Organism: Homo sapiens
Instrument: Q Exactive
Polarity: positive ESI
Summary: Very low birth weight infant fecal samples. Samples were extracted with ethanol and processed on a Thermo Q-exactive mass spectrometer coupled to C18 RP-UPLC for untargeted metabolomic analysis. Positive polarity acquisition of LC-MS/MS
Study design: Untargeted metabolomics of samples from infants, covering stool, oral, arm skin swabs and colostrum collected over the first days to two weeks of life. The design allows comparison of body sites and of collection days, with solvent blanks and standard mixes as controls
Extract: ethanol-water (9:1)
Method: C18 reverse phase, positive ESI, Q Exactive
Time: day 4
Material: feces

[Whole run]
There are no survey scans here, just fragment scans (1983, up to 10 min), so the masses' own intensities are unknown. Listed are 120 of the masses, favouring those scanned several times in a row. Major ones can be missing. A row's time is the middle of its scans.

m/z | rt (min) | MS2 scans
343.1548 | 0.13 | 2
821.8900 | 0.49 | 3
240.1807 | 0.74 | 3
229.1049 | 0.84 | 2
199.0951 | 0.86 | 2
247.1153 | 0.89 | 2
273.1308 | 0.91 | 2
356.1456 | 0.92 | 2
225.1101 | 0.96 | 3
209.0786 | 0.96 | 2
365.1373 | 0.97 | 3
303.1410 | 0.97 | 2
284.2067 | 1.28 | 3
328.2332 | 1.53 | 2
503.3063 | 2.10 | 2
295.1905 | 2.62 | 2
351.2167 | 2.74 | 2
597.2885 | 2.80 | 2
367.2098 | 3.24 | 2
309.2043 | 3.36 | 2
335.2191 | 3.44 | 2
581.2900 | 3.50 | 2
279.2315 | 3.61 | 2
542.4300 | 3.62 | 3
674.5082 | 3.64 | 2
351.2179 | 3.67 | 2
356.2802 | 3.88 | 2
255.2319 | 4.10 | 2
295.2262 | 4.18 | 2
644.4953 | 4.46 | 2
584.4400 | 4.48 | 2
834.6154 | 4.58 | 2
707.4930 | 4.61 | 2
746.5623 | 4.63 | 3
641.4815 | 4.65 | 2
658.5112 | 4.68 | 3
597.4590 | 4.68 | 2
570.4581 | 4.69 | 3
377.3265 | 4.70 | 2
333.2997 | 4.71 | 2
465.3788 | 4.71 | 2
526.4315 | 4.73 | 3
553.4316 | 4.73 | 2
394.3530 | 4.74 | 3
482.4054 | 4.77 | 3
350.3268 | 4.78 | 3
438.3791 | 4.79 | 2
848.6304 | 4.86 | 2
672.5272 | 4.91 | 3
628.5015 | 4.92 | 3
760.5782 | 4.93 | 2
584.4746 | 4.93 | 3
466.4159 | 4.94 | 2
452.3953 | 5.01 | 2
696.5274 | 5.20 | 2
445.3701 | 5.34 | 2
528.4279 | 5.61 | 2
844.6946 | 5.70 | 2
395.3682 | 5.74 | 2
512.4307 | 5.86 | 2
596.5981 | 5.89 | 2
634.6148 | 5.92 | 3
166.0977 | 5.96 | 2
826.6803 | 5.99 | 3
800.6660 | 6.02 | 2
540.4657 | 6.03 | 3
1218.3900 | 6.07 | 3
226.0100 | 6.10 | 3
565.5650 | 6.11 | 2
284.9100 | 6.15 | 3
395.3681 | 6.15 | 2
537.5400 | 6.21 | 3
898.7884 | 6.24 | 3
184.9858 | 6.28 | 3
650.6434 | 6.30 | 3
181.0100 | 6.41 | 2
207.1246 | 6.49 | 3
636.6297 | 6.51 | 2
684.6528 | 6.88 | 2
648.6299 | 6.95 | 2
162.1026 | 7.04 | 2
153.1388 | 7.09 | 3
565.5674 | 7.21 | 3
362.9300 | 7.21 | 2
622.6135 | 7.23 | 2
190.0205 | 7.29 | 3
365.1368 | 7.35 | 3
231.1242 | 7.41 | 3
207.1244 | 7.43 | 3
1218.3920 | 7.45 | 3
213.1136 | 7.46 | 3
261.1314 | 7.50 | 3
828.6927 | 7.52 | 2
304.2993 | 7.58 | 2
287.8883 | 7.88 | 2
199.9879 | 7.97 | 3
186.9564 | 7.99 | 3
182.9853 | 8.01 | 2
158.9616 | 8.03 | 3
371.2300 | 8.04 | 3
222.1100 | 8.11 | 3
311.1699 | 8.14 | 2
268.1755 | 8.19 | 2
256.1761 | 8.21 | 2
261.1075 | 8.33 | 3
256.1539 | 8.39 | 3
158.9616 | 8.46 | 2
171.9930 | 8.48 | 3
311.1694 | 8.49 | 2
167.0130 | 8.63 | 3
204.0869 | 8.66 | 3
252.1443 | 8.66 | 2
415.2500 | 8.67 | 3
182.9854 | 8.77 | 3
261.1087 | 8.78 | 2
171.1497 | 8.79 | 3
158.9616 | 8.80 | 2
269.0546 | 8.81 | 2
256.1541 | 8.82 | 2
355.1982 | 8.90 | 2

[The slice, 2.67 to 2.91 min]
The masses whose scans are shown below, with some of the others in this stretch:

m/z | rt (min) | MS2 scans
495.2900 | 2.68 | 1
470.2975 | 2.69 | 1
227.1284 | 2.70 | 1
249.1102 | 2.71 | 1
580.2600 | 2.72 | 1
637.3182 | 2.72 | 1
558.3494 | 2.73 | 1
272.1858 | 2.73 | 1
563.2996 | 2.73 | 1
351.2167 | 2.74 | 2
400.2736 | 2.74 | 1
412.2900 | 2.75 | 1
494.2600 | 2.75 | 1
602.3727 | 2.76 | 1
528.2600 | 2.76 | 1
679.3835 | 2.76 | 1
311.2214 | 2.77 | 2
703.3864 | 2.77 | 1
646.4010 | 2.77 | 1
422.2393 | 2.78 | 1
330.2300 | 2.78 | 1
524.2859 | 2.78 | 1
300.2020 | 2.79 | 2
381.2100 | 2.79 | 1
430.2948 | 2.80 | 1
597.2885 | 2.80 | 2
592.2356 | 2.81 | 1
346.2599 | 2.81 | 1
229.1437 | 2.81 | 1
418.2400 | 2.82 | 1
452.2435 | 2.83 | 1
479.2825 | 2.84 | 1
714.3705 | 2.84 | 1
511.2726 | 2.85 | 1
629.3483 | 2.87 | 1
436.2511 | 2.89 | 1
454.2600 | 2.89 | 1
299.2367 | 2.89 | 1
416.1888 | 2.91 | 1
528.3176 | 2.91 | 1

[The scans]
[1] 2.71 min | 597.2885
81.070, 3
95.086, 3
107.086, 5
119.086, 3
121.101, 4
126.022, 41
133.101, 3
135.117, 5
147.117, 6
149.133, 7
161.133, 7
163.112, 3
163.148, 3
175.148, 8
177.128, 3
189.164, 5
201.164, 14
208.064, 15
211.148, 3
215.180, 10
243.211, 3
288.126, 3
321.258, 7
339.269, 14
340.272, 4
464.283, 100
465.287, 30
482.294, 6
[M+NH4]+ of C26H45NO9S2: Taurochenodeoxycholic acid 3-sulfate, CC(CCC(=O)NCCS(=O)(=O)O)C1CCC2C3C(O)CC4CC(OS(=O)(=O)O)CCC4(C)C3CCC12C, or an isomer much like it. (p = 0.91).
Candidates for C26H45NO9S2 [M+NH4]+, with the chance of each: Taurochenodeoxycholic acid 3-sulfate, CC(CCC(=O)NCCS(=O)(=O)O)C1CCC2C3C(O)CC4CC(OS(=O)(=O)O)CCC4(C)C3CCC12C, p=0.38; Taurochenodeoxycholic acid 7-sulfate, CC(CCC(=O)NCCS(=O)(=O)O)C1CCC2C3C(OS(=O)(=O)O)CC4CC(O)CCC4(C)C3CCC12C, p=0.12; taurodeoxycholic acid 3-sulfate, CC(CCC(=O)NCCS(=O)(=O)O)C1CCC2C3CCC4CC(OS(=O)(=O)O)CCC4(C)C3CC(O)C12C, p=0.09; none of these, p=0.41
Annotated peaks: 107.086: C8H11+; 121.101: C9H13+; 126.022: C2H8NO3S+; 135.117: C10H15+; 147.117: C11H15+; 149.133: C11H17+; 161.133: C12H17+; 175.148: C13H19+; 189.164: C14H21+; 201.164: C15H21+; 208.064: C7H14NO4S+; 215.180: C16H23+; 339.269: C24H35O+; 464.283: C22H42NO9+

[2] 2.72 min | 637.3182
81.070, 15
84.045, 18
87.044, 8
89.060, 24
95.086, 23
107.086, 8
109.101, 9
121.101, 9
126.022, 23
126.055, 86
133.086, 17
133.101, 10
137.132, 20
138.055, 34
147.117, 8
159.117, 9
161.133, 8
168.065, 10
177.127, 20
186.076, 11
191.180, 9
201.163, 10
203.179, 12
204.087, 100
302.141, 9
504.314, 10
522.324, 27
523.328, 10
Best ion formula, uncertain: C29H53N2O9S2+. (p = 0.54).
Annotated peaks: 81.070: C6H9+; 84.045: C4H6NO+; 87.044: C4H7O2+; 89.060: C4H9O2+; 95.086: C7H11+; 107.086: C8H11+; 109.101: C8H13+; 121.101: C9H13+; 126.022: C2H8NO3S+; 126.055: C6H8NO2+; 137.132: C10H17+; 138.055: C7H8NO2+; 147.117: C11H15+; 159.117: C12H15+; 161.133: C12H17+; 168.065: C8H10NO3+; 177.127: C12H17O+; 186.076: C8H12NO4+; 191.180: C14H23+; 201.163: C15H21+; 203.179: C15H23+; 302.141: C14H24NO4S+; 504.314: C25H46NO9+

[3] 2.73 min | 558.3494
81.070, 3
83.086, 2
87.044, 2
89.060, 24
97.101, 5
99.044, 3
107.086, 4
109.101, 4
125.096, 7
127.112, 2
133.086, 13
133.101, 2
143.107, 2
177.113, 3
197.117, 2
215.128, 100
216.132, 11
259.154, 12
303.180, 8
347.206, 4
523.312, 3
Ion C25H52NO12+, likely [M+NH4]+ of C25H48O12; structure open. (p = 0.92).
Candidates for C25H48O12 [M+NH4]+, with the chance of each: O=C(O)CCCCCCCC(=O)OCCOCCOCCOCCOCCOCCOCCOCCO (in silico), p=0.09; O=C(CCCCCCCC(=O)OCCOCCOCCOCCO)OCCOCCOCCOCCO (in silico), p=0.04; none of these, p=0.87
Annotated peaks: 89.060: C4H9O2+; 97.101: C7H13+; 109.101: C8H13+; 125.096: C8H13O+; 215.128: C11H19O4+; 259.154: C13H23O5+; 303.180: C15H27O6+

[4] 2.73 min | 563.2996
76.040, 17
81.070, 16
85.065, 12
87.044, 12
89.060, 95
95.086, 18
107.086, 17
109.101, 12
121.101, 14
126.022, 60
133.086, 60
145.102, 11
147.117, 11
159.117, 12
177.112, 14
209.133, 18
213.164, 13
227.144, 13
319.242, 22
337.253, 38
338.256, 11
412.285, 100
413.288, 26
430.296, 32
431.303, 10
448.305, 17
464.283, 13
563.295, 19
Ion formula C26H47N2O9S+; adduct and structure open. Another ion of the same compound would help confirm this. (p = 0.95).
Annotated peaks: 76.040: C2H6NO2+; 81.070: C6H9+; 85.065: C5H9O+; 87.044: C4H7O2+; 89.060: C4H9O2+; 95.086: C7H11+; 107.086: C8H11+; 109.101: C8H13+; 121.101: C9H13+; 126.022: C2H8NO3S+; 145.102: C11H13+; 147.117: C11H15+; 159.117: C12H15+; 177.112: C8H17O4+; 213.164: C16H21+; 227.144: C16H19O+; 412.285: C23H40O6+•; 431.303: C23H43O7+; 464.283: C22H42NO9+; 563.295: C26H47N2O9S+ (precursor)

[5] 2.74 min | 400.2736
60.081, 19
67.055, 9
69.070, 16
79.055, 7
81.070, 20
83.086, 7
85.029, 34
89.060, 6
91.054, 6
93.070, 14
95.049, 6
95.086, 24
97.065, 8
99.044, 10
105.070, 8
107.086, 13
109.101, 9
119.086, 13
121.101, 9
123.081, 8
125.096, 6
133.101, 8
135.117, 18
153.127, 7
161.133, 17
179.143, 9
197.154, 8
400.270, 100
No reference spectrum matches. Formula: undetermined. By mass alone: 161.133 C12H17+, 135.117 C10H15+, 121.101 C9H13+, 119.086 C9H11+, 109.101 C8H13+, 107.086 C8H11+, 105.070 C8H9+, 95.086 C7H11+, 93.070 C7H9+, 91.054 C7H7+, 89.060 C4H9O2+, 85.029 C4H5O2+, 83.086 C6H11+, 81.070 C6H9+, 79.055 C6H7+, 69.070 C5H9+, 67.055 C5H7+, 60.081 C3H10N+. Often a marker: 91.054 (benzyl or tropylium), 89.060 (polyethylene glycol unit), 85.029 (the acylcarnitine marker); isomers are possible.

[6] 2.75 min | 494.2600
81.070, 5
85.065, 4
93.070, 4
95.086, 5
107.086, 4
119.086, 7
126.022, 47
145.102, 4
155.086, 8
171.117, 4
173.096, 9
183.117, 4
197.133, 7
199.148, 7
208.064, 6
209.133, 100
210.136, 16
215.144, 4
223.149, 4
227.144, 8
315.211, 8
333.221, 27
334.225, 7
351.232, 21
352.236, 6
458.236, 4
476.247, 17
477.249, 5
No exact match. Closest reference: a known compound, CC(CCC(=O)NCCS(=O)(=O)O)C1CCC2C3C=CC4CC(=O)CCC4(C)C3CC(O)C12C ([M+H]+ 496.2727), shifted by -2.0157 (-H2). 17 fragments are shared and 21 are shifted. Formula C26H39NO6S, [M+H]+. Probably two fewer hydrogens (one more ring or double bond); the site is not known. Treat the relationship as a lead only.
Annotated peaks: 81.070: C6H9+; 85.065: C5H9O+; 93.070: C7H9+; 95.086: C7H11+; 107.086: C8H11+; 119.086: C9H11+; 126.022: C2H8NO3S+; 145.102: C11H13+; 155.086: C12H11+; 171.117: C13H15+; 173.096: C12H13O+; 183.117: C14H15+; 197.133: C15H17+; 199.148: C15H19+; 208.064: C7H14NO4S+; 209.133: C16H17+; 215.144: C15H19O+; 223.149: C17H19+; 227.144: C16H19O+; 315.211: C24H27+; 333.221: C24H29O+; 351.232: C24H31O2+; 458.236: C26H36NO4S+; 476.247: C26H38NO5S+

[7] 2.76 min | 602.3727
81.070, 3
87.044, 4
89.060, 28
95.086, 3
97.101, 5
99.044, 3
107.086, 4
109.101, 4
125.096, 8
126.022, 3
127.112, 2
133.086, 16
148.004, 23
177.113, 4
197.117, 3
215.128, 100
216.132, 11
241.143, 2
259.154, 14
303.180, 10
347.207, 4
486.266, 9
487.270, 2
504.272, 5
Ion formula C27H56NO13+; adduct and structure open. (p = 0.99).
Annotated peaks: 89.060: C4H9O2+; 97.101: C7H13+; 107.086: C8H11+; 109.101: C8H13+; 125.096: C8H13O+; 215.128: C11H19O4+; 259.154: C13H23O5+; 303.180: C15H27O6+

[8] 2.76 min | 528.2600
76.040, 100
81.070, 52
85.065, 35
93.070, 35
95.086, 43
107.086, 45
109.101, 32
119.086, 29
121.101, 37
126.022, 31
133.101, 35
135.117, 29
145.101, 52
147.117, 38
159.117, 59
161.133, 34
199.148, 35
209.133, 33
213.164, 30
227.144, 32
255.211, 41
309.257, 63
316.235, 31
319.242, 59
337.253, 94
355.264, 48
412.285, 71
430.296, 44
Ion formula C26H42NO8S+; adduct and structure open. (p = 1.00). Class: Steroids and steroid derivatives.
Annotated peaks: 76.040: C2H6NO2+; 81.070: C6H9+; 85.065: C5H9O+; 93.070: C7H9+; 95.086: C7H11+; 107.086: C8H11+; 109.101: C8H13+; 119.086: C9H11+; 121.101: C9H13+; 126.022: C2H8NO3S+; 135.117: C10H15+; 145.101: C11H13+; 147.117: C11H15+; 159.117: C12H15+; 161.133: C12H17+; 199.148: C15H19+; 209.133: C16H17+; 213.164: C16H21+; 227.144: C16H19O+; 255.211: C19H27+; 309.257: C23H33+; 319.242: C24H31+; 337.253: C24H33O+; 355.264: C24H35O2+; 412.285: C23H40O6+•; 430.296: C26H40NO4+

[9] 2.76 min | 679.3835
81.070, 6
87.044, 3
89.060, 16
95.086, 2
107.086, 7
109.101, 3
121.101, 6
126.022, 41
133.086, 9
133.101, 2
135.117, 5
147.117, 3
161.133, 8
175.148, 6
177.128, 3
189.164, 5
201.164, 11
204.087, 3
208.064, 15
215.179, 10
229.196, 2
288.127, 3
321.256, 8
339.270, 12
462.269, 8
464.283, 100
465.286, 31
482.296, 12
Ion C32H59N2O11S+, likely [M+NH4]+ of C32H55NO11S; structure open. (p = 0.93).
Candidates for C32H55NO11S [M+NH4]+, with the chance of each: CC(CCC(=O)NCCS(=O)(=O)O)C1CCC2C3C(O)CC4CC(OC5OC(CO)C(O)C(O)C5O)CCC4(C)C3CCC12C (in silico), p=0.12; CC(CCC(=O)NCCS(=O)(=O)O)C1CCC2C3C(OC4OC(CO)C(O)C(O)C4O)CC4CC(O)CCC4(C)C3CCC12C (in silico), p=0.05; none of these, p=0.83
Annotated peaks: 81.070: C6H9+; 89.060: C4H9O2+; 107.086: C8H11+; 121.101: C9H13+; 126.022: C2H8NO3S+; 135.117: C10H15+; 161.133: C12H17+; 175.148: C13H19+; 189.164: C14H21+; 201.164: C15H21+; 208.064: C7H14NO4S+; 215.179: C16H23+; 462.269: C22H40NO9+; 464.283: C22H42NO9+

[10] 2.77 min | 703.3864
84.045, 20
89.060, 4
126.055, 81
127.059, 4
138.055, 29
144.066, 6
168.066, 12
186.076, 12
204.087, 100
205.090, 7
[M+H]+ of C34H58N2O11S; a weak lead is CC(=O)NC1C(OC2CCC3(C)C(C2)CC(O)C2C3CCC3(C)C(C(C)CCC(=O)NCCS(=O)(=O)O)CCC23)OC(CO)C(O)C1O or something close to it. (p = 0.52).
Candidates for C34H58N2O11S [M+H]+, with the chance of each: CC(=O)NC1C(OC2CCC3(C)C(C2)CC(O)C2C3CCC3(C)C(C(C)CCC(=O)NCCS(=O)(=O)O)CCC23)OC(CO)C(O)C1O, p=0.36; CC(=O)NC1C(OC2CCC3(C)C(CCC4C3CC(O)C3(C)C(C(C)CCC(=O)NCCS(=O)(=O)O)CCC43)C2)OC(CO)C(O)C1O, p=0.10; CC(=O)NC1C(OC2CC3CC(O)CCC3(C)C3CCC4(C)C(C(C)CCC(=O)NCCS(=O)(=O)O)CCC4C23)OC(CO)C(O)C1O (in silico), p=0.05; none of these, p=0.49
Annotated peaks: 84.045: C4H6NO+; 126.055: C6H8NO2+; 138.055: C7H8NO2+; 144.066: C6H10NO3+; 168.066: C8H10NO3+; 186.076: C8H12NO4+; 204.087: C8H14NO5+

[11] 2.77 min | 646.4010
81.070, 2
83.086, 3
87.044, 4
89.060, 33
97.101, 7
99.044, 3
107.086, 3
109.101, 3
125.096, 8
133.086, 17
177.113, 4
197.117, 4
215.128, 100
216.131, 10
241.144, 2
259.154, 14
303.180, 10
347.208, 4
Ion C29H60NO14+, likely [M+NH4]+ of C29H56O14; structure open. (p = 0.98).
Candidates for C29H56O14 [M+NH4]+, with the chance of each: O=C(O)CCCCCCCC(=O)OCCOCCOCCOCCOCCOCCOCCOCCOCCOCCO (in silico), p=0.16; none of these, p=0.84
Annotated peaks: 87.044: C4H7O2+; 89.060: C4H9O2+; 97.101: C7H13+; 125.096: C8H13O+; 215.128: C11H19O4+; 259.154: C13H23O5+; 303.180: C15H27O6+; 347.208: C17H31O7+

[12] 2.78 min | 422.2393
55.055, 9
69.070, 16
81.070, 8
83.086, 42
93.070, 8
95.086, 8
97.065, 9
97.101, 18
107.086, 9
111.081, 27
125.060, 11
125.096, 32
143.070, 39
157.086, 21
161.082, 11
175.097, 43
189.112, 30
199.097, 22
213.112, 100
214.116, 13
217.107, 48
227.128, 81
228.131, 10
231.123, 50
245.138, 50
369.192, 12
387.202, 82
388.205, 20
Best ion formula, uncertain: C19H36NO9+.
Annotated peaks: 55.055: C4H7+; 69.070: C5H9+; 81.070: C6H9+; 83.086: C6H11+; 93.070: C7H9+; 95.086: C7H11+; 97.065: C6H9O+; 97.101: C7H13+; 107.086: C8H11+; 111.081: C7H11O+; 125.060: C7H9O2+; 125.096: C8H13O+; 143.070: C7H11O3+; 157.086: C8H13O3+; 161.082: C7H13O4+; 175.097: C8H15O4+; 189.112: C9H17O4+; 199.097: C10H15O4+; 213.112: C11H17O4+; 217.107: C10H17O5+; 227.128: C12H19O4+; 231.123: C11H19O5+; 245.138: C12H21O5+; 369.192: C19H29O7+; 387.202: C19H31O8+

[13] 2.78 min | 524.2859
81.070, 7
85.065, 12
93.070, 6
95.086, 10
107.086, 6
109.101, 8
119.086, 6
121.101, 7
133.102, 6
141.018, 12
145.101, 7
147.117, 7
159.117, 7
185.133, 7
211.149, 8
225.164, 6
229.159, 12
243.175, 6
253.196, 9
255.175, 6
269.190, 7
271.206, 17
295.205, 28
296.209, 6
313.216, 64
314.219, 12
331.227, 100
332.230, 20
Ion C27H42NO9+, likely [M+NH4]+ of C27H38O9; structure open. (p = 0.99).
Candidates for C27H38O9 [M+NH4]+, with the chance of each: 11-Hydroxyprogesterone 11-glucuronide, CC(=O)C1CCC2C3CCC4=CC(=O)CCC4(C)C3C(OC3OC(C(=O)O)C(O)C(O)C3O)CC12C, p=0.24; none of these, p=0.76
Annotated peaks: 81.070: C6H9+; 85.065: C5H9O+; 93.070: C7H9+; 95.086: C7H11+; 107.086: C8H11+; 109.101: C8H13+; 119.086: C9H11+; 121.101: C9H13+; 141.018: C6H5O4+; 145.101: C11H13+; 147.117: C11H15+; 159.117: C12H15+; 185.133: C14H17+; 211.149: C16H19+; 225.164: C17H21+; 229.159: C16H21O+; 243.175: C17H23O+; 253.196: C19H25+; 255.175: C18H23O+; 269.190: C19H25O+; 271.206: C19H27O+; 295.205: C21H27O+; 313.216: C21H29O2+; 331.227: C21H31O3+

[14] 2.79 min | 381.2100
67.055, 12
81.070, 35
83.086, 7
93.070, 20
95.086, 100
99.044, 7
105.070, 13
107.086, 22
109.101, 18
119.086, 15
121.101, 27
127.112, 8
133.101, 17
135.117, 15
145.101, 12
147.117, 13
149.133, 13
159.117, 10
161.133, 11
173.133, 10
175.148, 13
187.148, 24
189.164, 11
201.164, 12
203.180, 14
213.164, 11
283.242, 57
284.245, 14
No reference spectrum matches. Formula candidates: C21H33O4S+, score 0.65. Top candidate: [M+H]+ of C21H32O4S. Assuming C21H33O4S+: assigned ions: 283.242 C21H31+, 213.164 C16H21+, 203.180 C15H23+, 201.164 C15H21+, 189.164 C14H21+, 187.148 C14H19+, 175.148 C13H19+, 173.133 C13H17+, 161.133 C12H17+, 159.117 C12H15+, 149.133 C11H17+, 147.117 C11H15+, 145.101 C11H13+, 135.117 C10H15+, 127.112 C8H15O+, 121.101 C9H13+, 119.086 C9H11+, 109.101 C8H13+, 107.086 C8H11+, 105.070 C8H9+, 99.044 C5H7O2+, 95.086 C7H11+, 93.070 C7H9+, 83.086 C6H11+, 81.070 C6H9+, 67.055 C5H7+.

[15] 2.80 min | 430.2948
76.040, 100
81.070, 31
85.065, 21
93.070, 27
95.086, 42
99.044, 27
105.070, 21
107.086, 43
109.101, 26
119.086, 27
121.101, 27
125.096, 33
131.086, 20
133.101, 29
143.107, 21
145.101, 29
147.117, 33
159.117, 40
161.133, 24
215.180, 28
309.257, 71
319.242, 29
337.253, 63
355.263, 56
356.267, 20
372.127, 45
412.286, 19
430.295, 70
Best ion formula, uncertain: C26H40NO4+. Another ion of the same compound would help confirm this. (p = 0.67).
Annotated peaks: 76.040: C2H6NO2+; 81.070: C6H9+; 85.065: C5H9O+; 93.070: C7H9+; 95.086: C7H11+; 99.044: C5H7O2+; 105.070: C8H9+; 107.086: C8H11+; 109.101: C8H13+; 119.086: C9H11+; 121.101: C9H13+; 125.096: C8H13O+; 131.086: C10H11+; 143.107: C8H15O2+; 145.101: C11H13+; 147.117: C11H15+; 159.117: C12H15+; 161.133: C12H17+; 215.180: C16H23+; 309.257: C23H33+; 319.242: C24H31+; 337.253: C24H33O+; 355.263: C24H35O2+; 412.286: C26H38NO3+; 430.295: C26H40NO4+ (precursor)

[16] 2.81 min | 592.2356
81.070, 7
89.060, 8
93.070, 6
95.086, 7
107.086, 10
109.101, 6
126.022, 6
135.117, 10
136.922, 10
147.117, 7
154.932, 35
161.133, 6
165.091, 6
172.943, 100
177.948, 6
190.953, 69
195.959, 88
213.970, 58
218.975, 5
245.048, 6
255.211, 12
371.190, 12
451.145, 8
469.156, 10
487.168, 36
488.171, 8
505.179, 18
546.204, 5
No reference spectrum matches. Formula: undetermined. By mass alone: 161.133 C12H17+, 147.117 C11H15+, 135.117 C10H15+, 109.101 C8H13+, 107.086 C8H11+, 95.086 C7H11+, 93.070 C7H9+, 89.060 C4H9O2+, 81.070 C6H9+.

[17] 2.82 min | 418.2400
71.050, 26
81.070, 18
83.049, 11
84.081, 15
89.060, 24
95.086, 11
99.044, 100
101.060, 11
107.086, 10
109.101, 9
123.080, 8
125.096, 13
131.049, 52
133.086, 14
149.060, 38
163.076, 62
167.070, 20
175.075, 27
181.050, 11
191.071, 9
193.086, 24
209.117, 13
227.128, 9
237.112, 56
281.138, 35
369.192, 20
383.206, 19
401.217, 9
Best ion formula, uncertain: C24H36NO3S+. Another ion of the same compound would help confirm this. (p = 0.50).
Annotated peaks: 71.050: C4H7O+; 81.070: C6H9+; 83.049: C5H7O+; 84.081: C5H10N+; 95.086: C7H11+; 99.044: C5H7O2+; 101.060: C5H9O2+; 107.086: C8H11+; 109.101: C8H13+; 123.080: C8H11O+; 125.096: C8H13O+; 131.049: C9H7O+; 149.060: C9H9O2+; 163.076: C10H11O2+; 167.070: C9H11O3+; 175.075: C11H11O2+; 191.071: C11H11O3+; 193.086: C11H13O3+; 209.117: C12H17O3+; 383.206: C24H31O2S+; 401.217: C24H33O3S+

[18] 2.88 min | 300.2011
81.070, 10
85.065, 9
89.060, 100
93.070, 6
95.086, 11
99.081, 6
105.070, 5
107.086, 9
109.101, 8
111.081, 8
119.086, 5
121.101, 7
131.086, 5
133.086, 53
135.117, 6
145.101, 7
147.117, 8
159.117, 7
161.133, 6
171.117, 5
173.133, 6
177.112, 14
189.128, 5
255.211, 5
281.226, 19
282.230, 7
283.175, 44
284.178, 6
Best ion formula, uncertain: C12H30NO7+. A better scan would help confirm this. (p = 0.78).
Candidates for C12H26O7 [M+NH4]+, with the chance of each: Hexaethylene glycol, OCCOCCOCCOCCOCCOCCO, p=0.26; COC(COCCOCCOCC(OC)OC)OC, p=0.03; none of these, p=0.71
Annotated peaks: 81.070: C6H9+; 85.065: C5H9O+; 89.060: C4H9O2+; 93.070: C7H9+; 95.086: C7H11+; 99.081: C6H11O+; 105.070: C8H9+; 107.086: C8H11+; 109.101: C8H13+; 111.081: C7H11O+; 119.086: C9H11+; 121.101: C9H13+; 131.086: C10H11+; 135.117: C10H15+; 145.101: C11H13+; 147.117: C11H15+; 283.175: C12H27O7+

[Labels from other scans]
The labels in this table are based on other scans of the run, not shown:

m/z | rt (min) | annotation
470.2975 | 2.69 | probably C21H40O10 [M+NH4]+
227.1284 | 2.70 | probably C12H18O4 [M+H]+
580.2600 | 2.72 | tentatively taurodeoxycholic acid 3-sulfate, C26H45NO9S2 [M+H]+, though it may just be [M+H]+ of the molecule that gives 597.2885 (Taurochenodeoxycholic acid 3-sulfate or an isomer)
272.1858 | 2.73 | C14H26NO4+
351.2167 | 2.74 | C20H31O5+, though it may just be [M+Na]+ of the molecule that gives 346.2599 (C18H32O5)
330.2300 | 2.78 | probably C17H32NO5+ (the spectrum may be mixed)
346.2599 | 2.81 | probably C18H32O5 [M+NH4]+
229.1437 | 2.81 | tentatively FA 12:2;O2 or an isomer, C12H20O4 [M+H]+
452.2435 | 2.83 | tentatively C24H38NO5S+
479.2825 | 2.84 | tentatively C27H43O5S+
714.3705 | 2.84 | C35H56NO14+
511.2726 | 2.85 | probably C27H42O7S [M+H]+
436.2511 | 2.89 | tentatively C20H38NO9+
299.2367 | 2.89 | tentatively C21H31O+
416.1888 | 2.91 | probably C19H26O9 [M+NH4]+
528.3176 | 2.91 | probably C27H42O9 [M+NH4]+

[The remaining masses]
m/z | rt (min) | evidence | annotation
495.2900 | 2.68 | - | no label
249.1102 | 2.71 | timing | probably [M+Na]+ of the molecule that gives 227.1284 (C12H18O4)
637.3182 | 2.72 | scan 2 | tentatively C29H53N2O9S2+
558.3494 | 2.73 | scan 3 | probably C25H48O12 [M+NH4]+
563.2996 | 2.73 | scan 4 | probably C26H47N2O9S+
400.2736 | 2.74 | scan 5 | no label
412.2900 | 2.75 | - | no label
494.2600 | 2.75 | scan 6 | probably C26H39NO6S [M+H]+
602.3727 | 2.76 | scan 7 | C27H56NO13+
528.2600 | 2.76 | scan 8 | C26H42NO8S+
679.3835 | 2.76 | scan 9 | probably C32H55NO11S [M+NH4]+
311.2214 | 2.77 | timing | probably [M+H-H2O]+ of the molecule that gives 346.2599 (C18H32O5)
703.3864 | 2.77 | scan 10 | tentatively CC(=O)NC1C(OC2CCC3(C)C(C2)CC(O)C2C3CCC3(C)C(C(C)CCC(=O)NCCS(=O)(=O)O)CCC23)OC(CO)C(O)C1O or an isomer, C34H58N2O11S [M+H]+
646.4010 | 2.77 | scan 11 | probably C29H56O14 [M+NH4]+
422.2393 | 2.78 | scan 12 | tentatively C19H36NO9+
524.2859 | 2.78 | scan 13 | probably C27H38O9 [M+NH4]+
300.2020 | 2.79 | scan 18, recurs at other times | tentatively C12H30NO7+ (perhaps background, or a peak's tail)
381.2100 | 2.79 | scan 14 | no label
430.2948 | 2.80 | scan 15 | tentatively C26H40NO4+
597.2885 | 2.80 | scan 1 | Taurochenodeoxycholic acid 3-sulfate or an isomer, C26H45NO9S2 [M+NH4]+
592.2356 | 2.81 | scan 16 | no label
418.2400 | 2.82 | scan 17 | tentatively C24H36NO3S+
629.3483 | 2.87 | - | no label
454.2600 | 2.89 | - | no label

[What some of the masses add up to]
- At 2.70 min, 2 masses probably come from one molecule, C12H18O4: 227.1284 [M+H]+ and 249.1102 [M+Na]+.
- At 2.81 min, 2 masses probably come from one molecule, C18H32O5: 346.2599 [M+NH4]+ and 311.2214 [M+H-H2O]+.